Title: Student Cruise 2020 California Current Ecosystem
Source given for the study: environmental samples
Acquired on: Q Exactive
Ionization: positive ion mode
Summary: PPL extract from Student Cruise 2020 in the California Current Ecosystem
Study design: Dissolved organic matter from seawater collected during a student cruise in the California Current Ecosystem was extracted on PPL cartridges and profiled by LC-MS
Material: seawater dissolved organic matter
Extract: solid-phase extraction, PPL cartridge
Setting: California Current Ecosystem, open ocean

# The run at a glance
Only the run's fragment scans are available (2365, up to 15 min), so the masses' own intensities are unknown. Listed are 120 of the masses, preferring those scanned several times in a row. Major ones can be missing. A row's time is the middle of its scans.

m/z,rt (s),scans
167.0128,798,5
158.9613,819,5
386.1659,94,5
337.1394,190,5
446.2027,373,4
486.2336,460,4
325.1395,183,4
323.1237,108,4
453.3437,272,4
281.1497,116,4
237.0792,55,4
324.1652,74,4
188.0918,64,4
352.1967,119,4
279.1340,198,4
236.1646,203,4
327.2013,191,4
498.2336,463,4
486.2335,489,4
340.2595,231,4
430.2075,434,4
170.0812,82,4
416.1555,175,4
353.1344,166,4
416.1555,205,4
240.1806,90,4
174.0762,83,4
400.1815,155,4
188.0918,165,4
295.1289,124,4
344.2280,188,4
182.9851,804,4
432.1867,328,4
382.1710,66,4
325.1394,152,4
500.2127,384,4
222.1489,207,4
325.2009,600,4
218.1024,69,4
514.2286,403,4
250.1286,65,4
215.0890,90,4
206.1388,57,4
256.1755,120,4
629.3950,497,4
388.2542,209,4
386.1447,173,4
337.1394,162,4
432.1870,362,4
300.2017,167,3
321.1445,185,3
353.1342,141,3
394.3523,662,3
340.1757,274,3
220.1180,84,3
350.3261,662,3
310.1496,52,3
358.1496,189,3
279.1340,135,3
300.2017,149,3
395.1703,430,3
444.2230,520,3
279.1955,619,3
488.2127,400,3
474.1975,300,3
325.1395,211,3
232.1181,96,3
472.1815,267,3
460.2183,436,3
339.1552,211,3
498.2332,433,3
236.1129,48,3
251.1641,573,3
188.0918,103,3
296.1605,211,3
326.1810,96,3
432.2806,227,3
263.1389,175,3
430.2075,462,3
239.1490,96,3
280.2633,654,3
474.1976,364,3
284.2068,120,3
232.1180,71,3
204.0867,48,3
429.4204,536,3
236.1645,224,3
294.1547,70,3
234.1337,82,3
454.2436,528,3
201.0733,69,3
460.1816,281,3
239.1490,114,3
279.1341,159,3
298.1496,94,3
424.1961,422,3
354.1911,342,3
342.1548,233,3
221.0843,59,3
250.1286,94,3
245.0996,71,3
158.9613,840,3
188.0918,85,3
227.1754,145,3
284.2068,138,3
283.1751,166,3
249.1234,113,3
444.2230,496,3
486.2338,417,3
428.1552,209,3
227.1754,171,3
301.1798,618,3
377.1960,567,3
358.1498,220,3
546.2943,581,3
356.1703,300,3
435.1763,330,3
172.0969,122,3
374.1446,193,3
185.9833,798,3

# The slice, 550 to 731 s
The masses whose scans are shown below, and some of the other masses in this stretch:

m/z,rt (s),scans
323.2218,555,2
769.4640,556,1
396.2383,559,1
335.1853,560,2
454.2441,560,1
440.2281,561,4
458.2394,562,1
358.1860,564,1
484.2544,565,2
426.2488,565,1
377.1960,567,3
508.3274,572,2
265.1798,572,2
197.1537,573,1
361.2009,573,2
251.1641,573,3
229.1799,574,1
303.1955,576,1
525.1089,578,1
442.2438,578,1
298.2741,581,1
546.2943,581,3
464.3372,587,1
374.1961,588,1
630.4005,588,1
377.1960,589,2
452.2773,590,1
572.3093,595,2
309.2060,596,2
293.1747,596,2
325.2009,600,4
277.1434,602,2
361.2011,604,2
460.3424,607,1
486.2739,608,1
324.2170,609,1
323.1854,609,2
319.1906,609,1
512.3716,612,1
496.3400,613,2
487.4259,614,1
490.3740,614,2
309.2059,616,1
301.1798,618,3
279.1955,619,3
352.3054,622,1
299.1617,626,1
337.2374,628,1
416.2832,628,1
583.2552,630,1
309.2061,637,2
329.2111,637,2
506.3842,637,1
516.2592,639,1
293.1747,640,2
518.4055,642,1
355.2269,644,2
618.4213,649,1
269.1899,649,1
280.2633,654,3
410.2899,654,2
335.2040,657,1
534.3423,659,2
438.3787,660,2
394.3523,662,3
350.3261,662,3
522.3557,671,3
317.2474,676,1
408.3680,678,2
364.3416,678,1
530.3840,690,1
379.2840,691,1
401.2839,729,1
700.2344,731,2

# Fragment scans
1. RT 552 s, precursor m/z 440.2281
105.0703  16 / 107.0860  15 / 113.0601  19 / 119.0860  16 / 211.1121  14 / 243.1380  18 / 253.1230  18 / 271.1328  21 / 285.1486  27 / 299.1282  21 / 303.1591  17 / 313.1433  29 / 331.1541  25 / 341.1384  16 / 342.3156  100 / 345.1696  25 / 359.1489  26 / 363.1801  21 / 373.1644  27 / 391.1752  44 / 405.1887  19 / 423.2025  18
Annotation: C22H34NO8+; most likely C22H30O8 as [M+NH4]+. No structure assigned.

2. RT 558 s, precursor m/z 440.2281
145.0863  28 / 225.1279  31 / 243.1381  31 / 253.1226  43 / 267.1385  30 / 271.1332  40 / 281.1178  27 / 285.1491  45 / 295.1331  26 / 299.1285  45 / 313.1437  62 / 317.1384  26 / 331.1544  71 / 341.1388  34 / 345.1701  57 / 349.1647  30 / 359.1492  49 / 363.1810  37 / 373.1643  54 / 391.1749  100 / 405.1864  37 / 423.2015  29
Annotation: C22H34NO8+; most likely C22H30O8 as [M+NH4]+. No structure assigned. (p = 0.98).
Assigned peaks: 423.2015: C22H31O8+ (NH3 lost) | 363.1810: C20H27O6+ (C2H7NO2 lost) | 359.1492: C20H23O6+ | 349.1647: C19H25O6+ (C3H9NO2 lost) | 345.1701: C20H25O5+ | 341.1388: C20H21O5+ | 331.1544: C19H23O5+ | 313.1437: C19H21O4+ | 295.1331: C19H19O3+ | 243.1381: C16H19O2+ | 225.1279: C16H17O+ | 145.0863: C7H13O3+

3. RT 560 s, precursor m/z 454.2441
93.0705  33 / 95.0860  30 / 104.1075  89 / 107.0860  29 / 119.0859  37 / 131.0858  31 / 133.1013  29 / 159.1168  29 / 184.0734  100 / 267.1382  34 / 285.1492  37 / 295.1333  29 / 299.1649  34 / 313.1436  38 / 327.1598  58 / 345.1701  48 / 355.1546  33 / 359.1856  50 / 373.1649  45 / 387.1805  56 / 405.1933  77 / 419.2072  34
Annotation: Neutral losses: H2O + NH3 to 419.2072. Tentative formulas, best first: C23H36NO8+, score 0.59. Under C23H36NO8+: fragments: 419.2072 C23H31O7+, 405.1933 C22H29O7+, 387.1805 C22H27O6+, 373.1649 C21H25O6+, 359.1856 C21H27O5+, 355.1546 C21H23O5+, 345.1701 C20H25O5+, 327.1598 C20H23O4+, 159.1168 C12H15+, 133.1013 C10H13+, 131.0858 C10H11+, 119.0859 C9H11+, 107.0860 C8H11+, 95.0860 C7H11+, 93.0705 C7H9+. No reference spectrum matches.

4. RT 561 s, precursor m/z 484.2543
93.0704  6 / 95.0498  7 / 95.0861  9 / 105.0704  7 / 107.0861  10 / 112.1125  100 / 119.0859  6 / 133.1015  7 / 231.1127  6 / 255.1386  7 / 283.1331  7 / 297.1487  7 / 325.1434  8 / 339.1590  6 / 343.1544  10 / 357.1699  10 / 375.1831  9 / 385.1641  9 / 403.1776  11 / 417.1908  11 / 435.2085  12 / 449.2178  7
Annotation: Ion formula probably C24H38NO9+. (p = 0.52).
Assigned peaks: 449.2178: C24H33O8+ (H2O + NH3 lost) | 403.1776: C22H27O7+ | 357.1699: C21H25O5+ | 255.1386: C17H19O2+ | 133.1015: C10H13+ | 119.0859: C9H11+ | 107.0861: C8H11+ | 105.0704: C8H9+ | 95.0861: C7H11+ | 95.0498: C6H7O+ | 93.0704: C7H9+

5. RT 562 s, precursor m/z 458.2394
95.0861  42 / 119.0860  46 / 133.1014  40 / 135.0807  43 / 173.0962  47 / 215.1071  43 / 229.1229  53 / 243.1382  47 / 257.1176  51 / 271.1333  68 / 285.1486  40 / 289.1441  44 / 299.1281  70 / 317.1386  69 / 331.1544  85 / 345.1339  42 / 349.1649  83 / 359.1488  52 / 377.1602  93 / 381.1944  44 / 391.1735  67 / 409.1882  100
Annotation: C22H36NO9+; most likely C22H32O9 as [M+NH4]+. No structure assigned. (p = 0.94).
Assigned peaks: 409.1882: C21H29O8+ | 377.1602: C20H25O7+ | 349.1649: C19H25O6+ | 345.1339: C19H21O6+ | 331.1544: C19H23O5+ | 243.1382: C16H19O2+ | 229.1229: C15H17O2+ | 215.1071: C14H15O2+ | 173.0962: C12H13O+ | 135.0807: C9H11O+ | 133.1014: C10H13+ | 119.0860: C9H11+ | 95.0861: C7H11+

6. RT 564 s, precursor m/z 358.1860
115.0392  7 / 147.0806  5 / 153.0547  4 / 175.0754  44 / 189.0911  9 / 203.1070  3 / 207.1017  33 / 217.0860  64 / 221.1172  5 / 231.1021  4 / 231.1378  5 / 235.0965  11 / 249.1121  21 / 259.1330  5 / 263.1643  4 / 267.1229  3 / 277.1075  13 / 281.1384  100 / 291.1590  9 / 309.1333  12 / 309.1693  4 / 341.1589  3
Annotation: C17H28NO7+; most likely C17H24O7 as [M+NH4]+. No structure assigned. (p = 0.99).
Assigned peaks: 281.1384: C15H21O5+ (C2H7NO2 lost) | 277.1075: C15H17O5+ | 263.1643: C16H23O3+ (CH5NO4 lost) | 259.1330: C16H19O3+ | 249.1121: C14H17O4+ | 231.1378: C15H19O2+ | 221.1172: C13H17O3+ | 207.1017: C12H15O3+ | 189.0911: C12H13O2+ | 175.0754: C11H11O2+ | 153.0547: C8H9O3+ | 147.0806: C10H11O+ | 115.0392: C5H7O3+

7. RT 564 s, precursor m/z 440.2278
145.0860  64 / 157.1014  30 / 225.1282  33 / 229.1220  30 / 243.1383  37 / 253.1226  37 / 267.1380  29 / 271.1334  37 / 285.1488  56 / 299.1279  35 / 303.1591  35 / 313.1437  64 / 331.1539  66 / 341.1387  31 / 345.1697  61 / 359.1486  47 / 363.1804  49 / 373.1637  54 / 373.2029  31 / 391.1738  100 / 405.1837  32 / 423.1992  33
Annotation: C22H34NO8+; most likely C22H30O8 as [M+NH4]+. No structure assigned.

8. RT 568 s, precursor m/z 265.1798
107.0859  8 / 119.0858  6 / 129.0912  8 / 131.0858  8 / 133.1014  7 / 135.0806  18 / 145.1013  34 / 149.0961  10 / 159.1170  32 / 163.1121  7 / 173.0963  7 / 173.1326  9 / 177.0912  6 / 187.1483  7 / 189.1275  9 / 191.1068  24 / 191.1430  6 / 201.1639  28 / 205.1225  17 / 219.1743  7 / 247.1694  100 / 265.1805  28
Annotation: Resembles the [M+H]+ spectrum of parthenolide (C=C1C(=O)OC2C1CCC(C)=CCCC1(C)OC21, m/z 249.1485); the precursor differs by +CH4. Formula C16H24O3, [M+H]+. Treat the relationship as a lead only.
Assigned peaks: 265.1805: precursor | 247.1694: C16H23O2+ (H2O lost) | 219.1743: C15H23O+ (CH2O2 lost) | 205.1225: C13H17O2+ (C3H8O lost) | 201.1639: C15H21+ (CH2O2 + H2O lost) | 191.1430: C13H19O+ (C3H6O2 lost) | 191.1068: C12H15O2+ (C4H10O lost) | 189.1275: C13H17O+ (C3H8O2 lost) | 187.1483: C14H19+ (C2H6O3 lost) | 173.1326: C13H17+ (C3H8O3 lost) | 163.1121: C11H15O+ | 159.1170: C12H15+ | 149.0961: C10H13O+ | 145.1013: C11H13+ | 133.1014: C10H13+ | 131.0858: C10H11+ | 119.0858: C9H11+ | 107.0859: C8H11+

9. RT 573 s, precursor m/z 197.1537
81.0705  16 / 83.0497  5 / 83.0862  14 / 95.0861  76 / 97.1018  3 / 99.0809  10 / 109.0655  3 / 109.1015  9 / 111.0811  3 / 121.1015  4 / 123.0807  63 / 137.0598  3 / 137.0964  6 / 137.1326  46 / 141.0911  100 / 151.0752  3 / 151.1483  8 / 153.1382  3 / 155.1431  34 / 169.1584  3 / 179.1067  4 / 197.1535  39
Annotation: The ion is C12H21O2+. (p = 1.00).
Assigned peaks: 197.1535: precursor | 155.1431: C10H19O+ (C2H2O lost) | 151.1483: C11H19+ (CH2O2 lost) | 141.0911: C8H13O2+ (C4H8 lost) | 137.1326: C10H17+ (C2H4O2 lost) | 137.0964: C9H13O+ (C3H8O lost) | 123.0807: C8H11O+ (C4H10O lost) | 121.1015: C9H13+ (C3H8O2 lost) | 109.1015: C8H13+ (C4H8O2 lost) | 99.0809: C6H11O+ (C6H10O lost) | 95.0861: C7H11+ | 83.0862: C6H11+ | 83.0497: C5H7O+ | 81.0705: C6H9+

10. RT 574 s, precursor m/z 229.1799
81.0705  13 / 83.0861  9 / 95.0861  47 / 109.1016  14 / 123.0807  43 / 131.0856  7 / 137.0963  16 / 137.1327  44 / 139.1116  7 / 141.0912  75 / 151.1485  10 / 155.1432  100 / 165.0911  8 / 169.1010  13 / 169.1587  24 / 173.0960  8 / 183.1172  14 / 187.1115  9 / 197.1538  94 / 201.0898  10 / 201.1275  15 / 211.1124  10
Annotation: C13H25O3+; most likely C13H24O3 as [M+H]+. No structure assigned. (p = 0.96).
Assigned peaks: 197.1538: C12H21O2+ (CH4O lost) | 169.1587: C11H21O+ (C2H4O2 lost) | 155.1432: C10H19O+ (C3H6O2 lost) | 151.1485: C11H19+ (C2H6O3 lost) | 141.0912: C8H13O2+ (C5H12O lost) | 139.1116: C9H15O+ (C4H10O2 lost) | 137.1327: C10H17+ (C3H8O3 lost) | 131.0856: C10H11+ | 123.0807: C8H11O+ | 109.1016: C8H13+ | 95.0861: C7H11+ | 83.0861: C6H11+ | 81.0705: C6H9+

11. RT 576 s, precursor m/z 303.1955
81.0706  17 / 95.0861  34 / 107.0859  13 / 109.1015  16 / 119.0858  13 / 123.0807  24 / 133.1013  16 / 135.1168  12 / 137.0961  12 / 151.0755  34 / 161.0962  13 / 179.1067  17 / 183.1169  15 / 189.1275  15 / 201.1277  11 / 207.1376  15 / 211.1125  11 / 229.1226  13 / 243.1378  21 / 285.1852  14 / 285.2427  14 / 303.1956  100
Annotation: The ion is C19H27O3+. (p = 1.00).
Assigned peaks: 303.1956: precursor | 285.1852: C19H25O2+ (H2O lost) | 243.1378: C16H19O2+ (C3H8O lost) | 229.1226: C15H17O2+ (C4H10O lost) | 201.1277: C14H17O+ | 189.1275: C13H17O+ | 183.1169: C14H15+ | 179.1067: C11H15O2+ | 161.0962: C11H13O+ | 151.0755: C9H11O2+ | 137.0961: C9H13O+ | 135.1168: C10H15+ | 133.1013: C10H13+ | 123.0807: C8H11O+ | 119.0858: C9H11+ | 109.1015: C8H13+ | 107.0859: C8H11+ | 95.0861: C7H11+ | 81.0706: C6H9+

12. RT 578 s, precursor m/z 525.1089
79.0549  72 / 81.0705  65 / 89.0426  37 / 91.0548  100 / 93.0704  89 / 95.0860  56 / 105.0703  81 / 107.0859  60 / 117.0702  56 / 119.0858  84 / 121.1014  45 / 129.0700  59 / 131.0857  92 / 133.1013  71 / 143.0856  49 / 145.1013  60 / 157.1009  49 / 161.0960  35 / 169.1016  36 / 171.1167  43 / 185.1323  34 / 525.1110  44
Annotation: Formula only (level 4): C19H24O17, [M+H]+.
Assigned peaks: 525.1110: precursor | 185.1323: C14H17+ | 171.1167: C13H15+ | 169.1016: C13H13+ | 161.0960: C11H13O+ | 157.1009: C12H13+ | 145.1013: C11H13+ | 143.0856: C11H11+ | 133.1013: C10H13+ | 131.0857: C10H11+ | 129.0700: C10H9+ | 121.1014: C9H13+ | 119.0858: C9H11+ | 117.0702: C9H9+ | 107.0859: C8H11+ | 105.0703: C8H9+ | 95.0860: C7H11+ | 93.0704: C7H9+ | 91.0548: C7H7+ | 81.0705: C6H9+ | 79.0549: C6H7+

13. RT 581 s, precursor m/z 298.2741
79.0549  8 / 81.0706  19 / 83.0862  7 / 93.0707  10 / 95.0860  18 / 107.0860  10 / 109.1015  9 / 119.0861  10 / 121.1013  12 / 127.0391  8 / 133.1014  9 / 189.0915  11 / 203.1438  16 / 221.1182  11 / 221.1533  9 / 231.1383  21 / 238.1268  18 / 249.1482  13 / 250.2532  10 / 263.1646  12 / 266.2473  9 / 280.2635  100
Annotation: The ion is C18H36NO2+. (p = 0.99).
Assigned peaks: 280.2635: C18H34NO+ (H2O lost) | 250.2532: C17H32N+ (CH4O2 lost) | 133.1014: C10H13+ | 121.1013: C9H13+ | 119.0861: C9H11+ | 109.1015: C8H13+ | 107.0860: C8H11+ | 95.0860: C7H11+ | 93.0707: C7H9+ | 83.0862: C6H11+ | 81.0706: C6H9+ | 79.0549: C6H7+

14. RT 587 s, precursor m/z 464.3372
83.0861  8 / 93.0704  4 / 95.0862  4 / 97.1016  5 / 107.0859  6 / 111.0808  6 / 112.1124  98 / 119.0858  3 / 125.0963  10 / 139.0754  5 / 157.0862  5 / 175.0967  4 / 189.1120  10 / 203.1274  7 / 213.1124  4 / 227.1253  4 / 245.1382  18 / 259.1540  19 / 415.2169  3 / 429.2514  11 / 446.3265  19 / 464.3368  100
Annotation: Ion formula probably C27H46NO5+. (p = 0.84).
Assigned peaks: 464.3368: precursor | 259.1540: C13H23O5+ | 189.1120: C9H17O4+ | 175.0967: C8H15O4+ | 157.0862: C8H13O3+ | 139.0754: C8H11O2+ | 125.0963: C8H13O+ | 112.1124: C7H14N+ | 111.0808: C7H11O+ | 107.0859: C8H11+ | 97.1016: C7H13+ | 93.0704: C7H9+ | 83.0861: C6H11+

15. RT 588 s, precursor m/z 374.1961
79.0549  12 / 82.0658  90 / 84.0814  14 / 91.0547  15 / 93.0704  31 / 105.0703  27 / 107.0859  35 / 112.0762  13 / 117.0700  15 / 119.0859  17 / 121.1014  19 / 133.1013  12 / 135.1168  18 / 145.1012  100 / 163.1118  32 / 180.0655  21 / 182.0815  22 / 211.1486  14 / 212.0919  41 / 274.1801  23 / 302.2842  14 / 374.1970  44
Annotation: The ion is C21H28NO5+. (p = 0.99).
Assigned peaks: 374.1970: precursor | 274.1801: C17H24NO2+ | 212.0919: C10H14NO4+ | 211.1486: C16H19+ | 182.0815: C9H12NO3+ | 180.0655: C9H10NO3+ | 163.1118: C11H15O+ | 145.1012: C11H13+ | 135.1168: C10H15+ | 133.1013: C10H13+ | 121.1014: C9H13+ | 119.0859: C9H11+ | 117.0700: C9H9+ | 112.0762: C6H10NO+ | 107.0859: C8H11+ | 105.0703: C8H9+ | 93.0704: C7H9+ | 91.0547: C7H7+ | 84.0814: C5H10N+ | 82.0658: C5H8N+ | 79.0549: C6H7+

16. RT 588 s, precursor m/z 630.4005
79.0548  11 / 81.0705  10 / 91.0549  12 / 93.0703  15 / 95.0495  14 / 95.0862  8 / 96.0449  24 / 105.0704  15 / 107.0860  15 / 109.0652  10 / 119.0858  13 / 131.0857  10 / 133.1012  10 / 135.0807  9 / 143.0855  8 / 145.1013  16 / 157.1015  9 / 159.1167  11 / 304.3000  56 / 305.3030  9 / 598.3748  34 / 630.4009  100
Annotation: The ion is C36H56NO8+. (p = 0.97).
Assigned peaks: 630.4009: precursor | 598.3748: C35H52NO7+ (CH4O lost) | 304.3000: C21H38N+ | 159.1167: C12H15+ | 157.1015: C12H13+ | 145.1013: C11H13+ | 143.0855: C11H11+ | 135.0807: C9H11O+ | 133.1012: C10H13+ | 131.0857: C10H11+ | 119.0858: C9H11+ | 109.0652: C7H9O+ | 107.0860: C8H11+ | 105.0704: C8H9+ | 96.0449: C5H6NO+ | 95.0862: C7H11+ | 95.0495: C6H7O+ | 93.0703: C7H9+ | 91.0549: C7H7+ | 81.0705: C6H9+ | 79.0548: C6H7+

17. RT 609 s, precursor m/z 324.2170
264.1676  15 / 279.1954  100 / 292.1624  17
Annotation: The ion is C18H30NO4+.

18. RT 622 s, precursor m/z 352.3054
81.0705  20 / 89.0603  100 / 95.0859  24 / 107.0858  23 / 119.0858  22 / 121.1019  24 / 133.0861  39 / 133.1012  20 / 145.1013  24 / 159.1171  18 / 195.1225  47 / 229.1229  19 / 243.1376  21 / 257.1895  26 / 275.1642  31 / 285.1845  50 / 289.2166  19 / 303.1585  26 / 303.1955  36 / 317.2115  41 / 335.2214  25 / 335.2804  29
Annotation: C18H42NO5+; most likely C18H38O5 as [M+NH4]+. No structure assigned. (p = 0.89). Likely class: Organooxygen compounds.
Candidates for C18H38O5 [M+NH4]+, with the chance of each: 0.19 2-[2-[2-(2-decoxyethoxy)ethoxy]ethoxy]ethanol, CCCCCCCCCCOCCOCCOCCOCCO | 0.81 other
Assigned peaks: 335.2804: C18H39O5+ (NH3 lost) | 195.1225: C8H19O5+ | 159.1171: C12H15+ | 145.1013: C11H13+ | 133.1012: C10H13+ | 121.1019: C9H13+ | 119.0858: C9H11+ | 107.0858: C8H11+ | 95.0859: C7H11+ | 81.0705: C6H9+

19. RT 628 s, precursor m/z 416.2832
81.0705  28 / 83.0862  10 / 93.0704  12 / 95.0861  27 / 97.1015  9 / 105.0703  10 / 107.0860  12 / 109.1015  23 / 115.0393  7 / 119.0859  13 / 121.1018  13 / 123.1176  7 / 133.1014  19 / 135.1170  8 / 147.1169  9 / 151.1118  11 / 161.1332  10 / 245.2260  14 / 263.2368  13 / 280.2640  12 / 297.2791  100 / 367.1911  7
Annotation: C22H42NO4S+; most likely C22H41NO4S as [M+H]+. No structure assigned. (p = 0.90).
Assigned peaks: 297.2791: C19H37O2+ | 280.2640: C18H34NO+ | 263.2368: C18H31O+ | 161.1332: C12H17+ | 151.1118: C10H15O+ | 147.1169: C11H15+ | 135.1170: C10H15+ | 133.1014: C10H13+ | 123.1176: C9H15+ | 121.1018: C9H13+ | 119.0859: C9H11+ | 115.0393: C5H7O3+ | 109.1015: C8H13+ | 107.0860: C8H11+ | 105.0703: C8H9+ | 97.1015: C7H13+ | 95.0861: C7H11+ | 93.0704: C7H9+ | 83.0862: C6H11+ | 81.0705: C6H9+

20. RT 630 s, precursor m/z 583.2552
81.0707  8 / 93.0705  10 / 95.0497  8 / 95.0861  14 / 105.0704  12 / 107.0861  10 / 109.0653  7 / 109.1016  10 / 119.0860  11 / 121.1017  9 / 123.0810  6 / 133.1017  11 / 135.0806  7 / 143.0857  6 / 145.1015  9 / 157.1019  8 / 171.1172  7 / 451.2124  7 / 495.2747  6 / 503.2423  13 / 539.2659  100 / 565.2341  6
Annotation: Small ions: 171.1172 C13H15+, 157.1019 C12H13+, 145.1015 C11H13+, 143.0857 C11H11+, 135.0806 C9H11O+, 133.1017 C10H13+, 123.0810 C8H11O+, 121.1017 C9H13+, 119.0860 C9H11+, 109.1016 C8H13+, 109.0653 C7H9O+, 107.0861 C8H11+, 105.0704 C8H9+, 95.0861 C7H11+, 95.0497 C6H7O+, 93.0705 C7H9+. Tentative formulas, best first: C33H35N4O6+, score 0.11. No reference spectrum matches.

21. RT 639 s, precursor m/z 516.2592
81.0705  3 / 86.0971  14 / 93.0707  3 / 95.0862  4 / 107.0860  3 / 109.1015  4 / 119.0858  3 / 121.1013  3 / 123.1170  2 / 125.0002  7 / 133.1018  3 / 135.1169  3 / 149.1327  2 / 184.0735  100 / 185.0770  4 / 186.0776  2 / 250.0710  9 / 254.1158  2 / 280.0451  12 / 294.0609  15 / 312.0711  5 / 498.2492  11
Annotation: Neutral losses: H2O to 498.2492. Small ions: 86.0971 C5H12N+. Formula: undetermined. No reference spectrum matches.

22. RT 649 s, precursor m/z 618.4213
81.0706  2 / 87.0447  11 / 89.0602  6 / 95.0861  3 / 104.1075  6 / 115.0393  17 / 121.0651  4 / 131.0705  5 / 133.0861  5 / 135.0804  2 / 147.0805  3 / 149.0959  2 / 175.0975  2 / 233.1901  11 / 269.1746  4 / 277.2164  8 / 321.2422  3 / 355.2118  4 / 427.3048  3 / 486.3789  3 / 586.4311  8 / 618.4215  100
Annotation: Small ions: 147.0805 C10H11O+, 133.0861 C6H13O3+, 131.0705 C6H11O3+, 121.0651 C8H9O+, 115.0393 C5H7O3+, 104.1075 C5H14NO+, 95.0861 C7H11+, 89.0602 C4H9O2+, 87.0447 C4H7O2+, 81.0706 C6H9+. Formula: undetermined. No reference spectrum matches.

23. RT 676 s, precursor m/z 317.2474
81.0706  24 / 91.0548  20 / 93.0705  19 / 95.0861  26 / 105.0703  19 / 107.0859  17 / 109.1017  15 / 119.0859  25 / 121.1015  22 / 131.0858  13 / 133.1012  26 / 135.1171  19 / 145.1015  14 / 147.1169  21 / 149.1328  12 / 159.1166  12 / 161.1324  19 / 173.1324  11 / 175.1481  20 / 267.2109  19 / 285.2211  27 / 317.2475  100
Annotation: The ion is C21H33O2+. (p = 1.00).
Assigned peaks: 317.2475: precursor | 267.2109: C20H27+ | 175.1481: C13H19+ | 173.1324: C13H17+ | 161.1324: C12H17+ | 159.1166: C12H15+ | 149.1328: C11H17+ | 147.1169: C11H15+ | 145.1015: C11H13+ | 135.1171: C10H15+ | 133.1012: C10H13+ | 131.0858: C10H11+ | 121.1015: C9H13+ | 119.0859: C9H11+ | 109.1017: C8H13+ | 107.0859: C8H11+ | 105.0703: C8H9+ | 95.0861: C7H11+ | 93.0705: C7H9+ | 91.0548: C7H7+ | 81.0706: C6H9+

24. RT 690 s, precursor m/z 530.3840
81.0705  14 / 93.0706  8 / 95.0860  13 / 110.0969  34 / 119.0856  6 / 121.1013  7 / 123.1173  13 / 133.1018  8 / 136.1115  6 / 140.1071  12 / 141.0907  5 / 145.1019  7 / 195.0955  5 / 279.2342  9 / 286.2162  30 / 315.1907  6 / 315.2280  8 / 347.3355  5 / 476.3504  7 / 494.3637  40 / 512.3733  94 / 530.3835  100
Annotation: C32H52NO5+; most likely C32H51NO5 as [M+H]+. No structure assigned. (p = 0.83).
Assigned peaks: 530.3835: precursor | 494.3637: C32H48NO3+ (2 H2O lost) | 145.1019: C11H13+ | 141.0907: C8H13O2+ | 140.1071: C8H14NO+ | 136.1115: C9H14N+ | 133.1018: C10H13+ | 123.1173: C9H15+ | 121.1013: C9H13+ | 119.0856: C9H11+ | 110.0969: C7H12N+ | 95.0860: C7H11+ | 93.0706: C7H9+ | 81.0705: C6H9+

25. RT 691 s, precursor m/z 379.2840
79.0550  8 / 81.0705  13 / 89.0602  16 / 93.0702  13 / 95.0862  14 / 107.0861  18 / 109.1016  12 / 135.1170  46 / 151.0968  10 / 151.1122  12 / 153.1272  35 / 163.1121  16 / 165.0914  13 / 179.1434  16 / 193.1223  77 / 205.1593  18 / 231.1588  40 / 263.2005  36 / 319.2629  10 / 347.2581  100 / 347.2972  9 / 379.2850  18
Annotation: The ion is C23H39O4+. (p = 0.97).
Assigned peaks: 379.2850: precursor | 263.2005: C17H27O2+ | 205.1593: C14H21O+ | 193.1223: C12H17O2+ | 179.1434: C12H19O+ | 165.0914: C10H13O2+ | 163.1121: C11H15O+ | 153.1272: C10H17O+ | 151.1122: C10H15O+ | 151.0968: C6H15O4+ | 135.1170: C10H15+ | 109.1016: C8H13+ | 107.0861: C8H11+ | 95.0862: C7H11+ | 93.0702: C7H9+ | 81.0705: C6H9+ | 79.0550: C6H7+

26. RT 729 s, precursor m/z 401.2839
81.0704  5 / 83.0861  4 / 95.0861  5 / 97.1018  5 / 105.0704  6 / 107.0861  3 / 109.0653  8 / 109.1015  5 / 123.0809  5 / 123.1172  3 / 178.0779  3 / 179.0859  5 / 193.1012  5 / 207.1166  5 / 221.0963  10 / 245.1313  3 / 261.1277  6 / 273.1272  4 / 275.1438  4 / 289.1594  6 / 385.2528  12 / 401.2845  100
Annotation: Tentative formulas, best first: C29H37O+, score 0.80; C21H41N2O3S+, score 0.11. Under C29H37O+: peaks explained: 385.2528 C28H33O+, 289.1594 C21H21O+, 275.1438 C20H19O+, 261.1277 C19H17O+, 221.0963 C16H13O+, 207.1166 C16H15+, 193.1012 C15H13+, 179.0859 C14H11+, 123.1172 C9H15+, 123.0809 C8H11O+, 109.1015 C8H13+, 109.0653 C7H9O+, 107.0861 C8H11+, 105.0704 C8H9+, 97.1018 C7H13+, 95.0861 C7H11+, 83.0861 C6H11+, 81.0704 C6H9+. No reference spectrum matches.

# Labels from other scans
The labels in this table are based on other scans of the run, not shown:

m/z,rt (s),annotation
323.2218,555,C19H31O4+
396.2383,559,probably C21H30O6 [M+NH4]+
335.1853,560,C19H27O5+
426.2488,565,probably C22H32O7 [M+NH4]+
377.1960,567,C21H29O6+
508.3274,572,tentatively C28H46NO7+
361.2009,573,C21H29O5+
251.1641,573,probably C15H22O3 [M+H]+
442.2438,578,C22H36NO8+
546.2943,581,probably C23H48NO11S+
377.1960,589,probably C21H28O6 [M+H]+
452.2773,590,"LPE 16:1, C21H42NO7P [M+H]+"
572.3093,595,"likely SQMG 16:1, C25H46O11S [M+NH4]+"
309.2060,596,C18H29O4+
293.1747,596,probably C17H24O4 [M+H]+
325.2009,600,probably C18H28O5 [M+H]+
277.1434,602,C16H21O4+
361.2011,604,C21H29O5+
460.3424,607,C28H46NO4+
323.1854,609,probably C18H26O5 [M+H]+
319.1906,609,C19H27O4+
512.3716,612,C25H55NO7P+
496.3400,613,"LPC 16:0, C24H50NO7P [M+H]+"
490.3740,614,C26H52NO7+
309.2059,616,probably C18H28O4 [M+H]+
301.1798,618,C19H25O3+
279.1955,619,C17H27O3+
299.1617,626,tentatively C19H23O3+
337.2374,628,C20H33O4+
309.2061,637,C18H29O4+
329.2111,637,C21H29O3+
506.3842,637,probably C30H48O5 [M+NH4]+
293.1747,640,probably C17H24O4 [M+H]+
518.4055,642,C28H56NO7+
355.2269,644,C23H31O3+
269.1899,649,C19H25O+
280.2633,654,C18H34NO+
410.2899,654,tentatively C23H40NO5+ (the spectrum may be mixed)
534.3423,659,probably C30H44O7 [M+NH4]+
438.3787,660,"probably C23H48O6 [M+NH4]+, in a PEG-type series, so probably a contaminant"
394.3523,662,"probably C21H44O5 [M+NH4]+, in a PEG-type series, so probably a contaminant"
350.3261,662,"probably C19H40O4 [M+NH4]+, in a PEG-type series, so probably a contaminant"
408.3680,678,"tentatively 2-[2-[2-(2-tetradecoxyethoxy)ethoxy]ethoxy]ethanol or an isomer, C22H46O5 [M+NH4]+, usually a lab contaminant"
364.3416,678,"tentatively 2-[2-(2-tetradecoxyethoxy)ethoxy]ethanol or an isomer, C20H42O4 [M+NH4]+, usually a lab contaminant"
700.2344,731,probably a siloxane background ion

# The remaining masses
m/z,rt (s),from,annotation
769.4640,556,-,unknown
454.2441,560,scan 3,unknown
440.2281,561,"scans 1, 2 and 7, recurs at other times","probably C22H30O8 [M+NH4]+ (perhaps background, or a peak's tail)"
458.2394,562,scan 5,probably C22H32O9 [M+NH4]+
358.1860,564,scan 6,probably C17H24O7 [M+NH4]+
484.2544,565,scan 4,tentatively C24H38NO9+
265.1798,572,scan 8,probably C16H24O3 [M+H]+
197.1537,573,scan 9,C12H21O2+
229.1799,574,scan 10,probably C13H24O3 [M+H]+
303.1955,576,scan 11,C19H27O3+
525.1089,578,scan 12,probably C19H24O17 [M+H]+
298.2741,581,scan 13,C18H36NO2+
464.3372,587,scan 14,tentatively C27H46NO5+
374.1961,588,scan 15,C21H28NO5+
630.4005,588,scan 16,C36H56NO8+
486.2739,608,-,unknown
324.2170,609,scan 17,probably C18H30NO4+
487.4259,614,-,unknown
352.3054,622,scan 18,probably C18H38O5 [M+NH4]+
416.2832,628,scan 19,probably C22H41NO4S [M+H]+
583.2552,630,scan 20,unknown
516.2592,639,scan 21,unknown
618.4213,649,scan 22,unknown
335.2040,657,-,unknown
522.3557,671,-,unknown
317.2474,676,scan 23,C21H33O2+
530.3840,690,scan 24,probably C32H51NO5 [M+H]+
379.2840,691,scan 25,C23H39O4+
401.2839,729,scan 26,unknown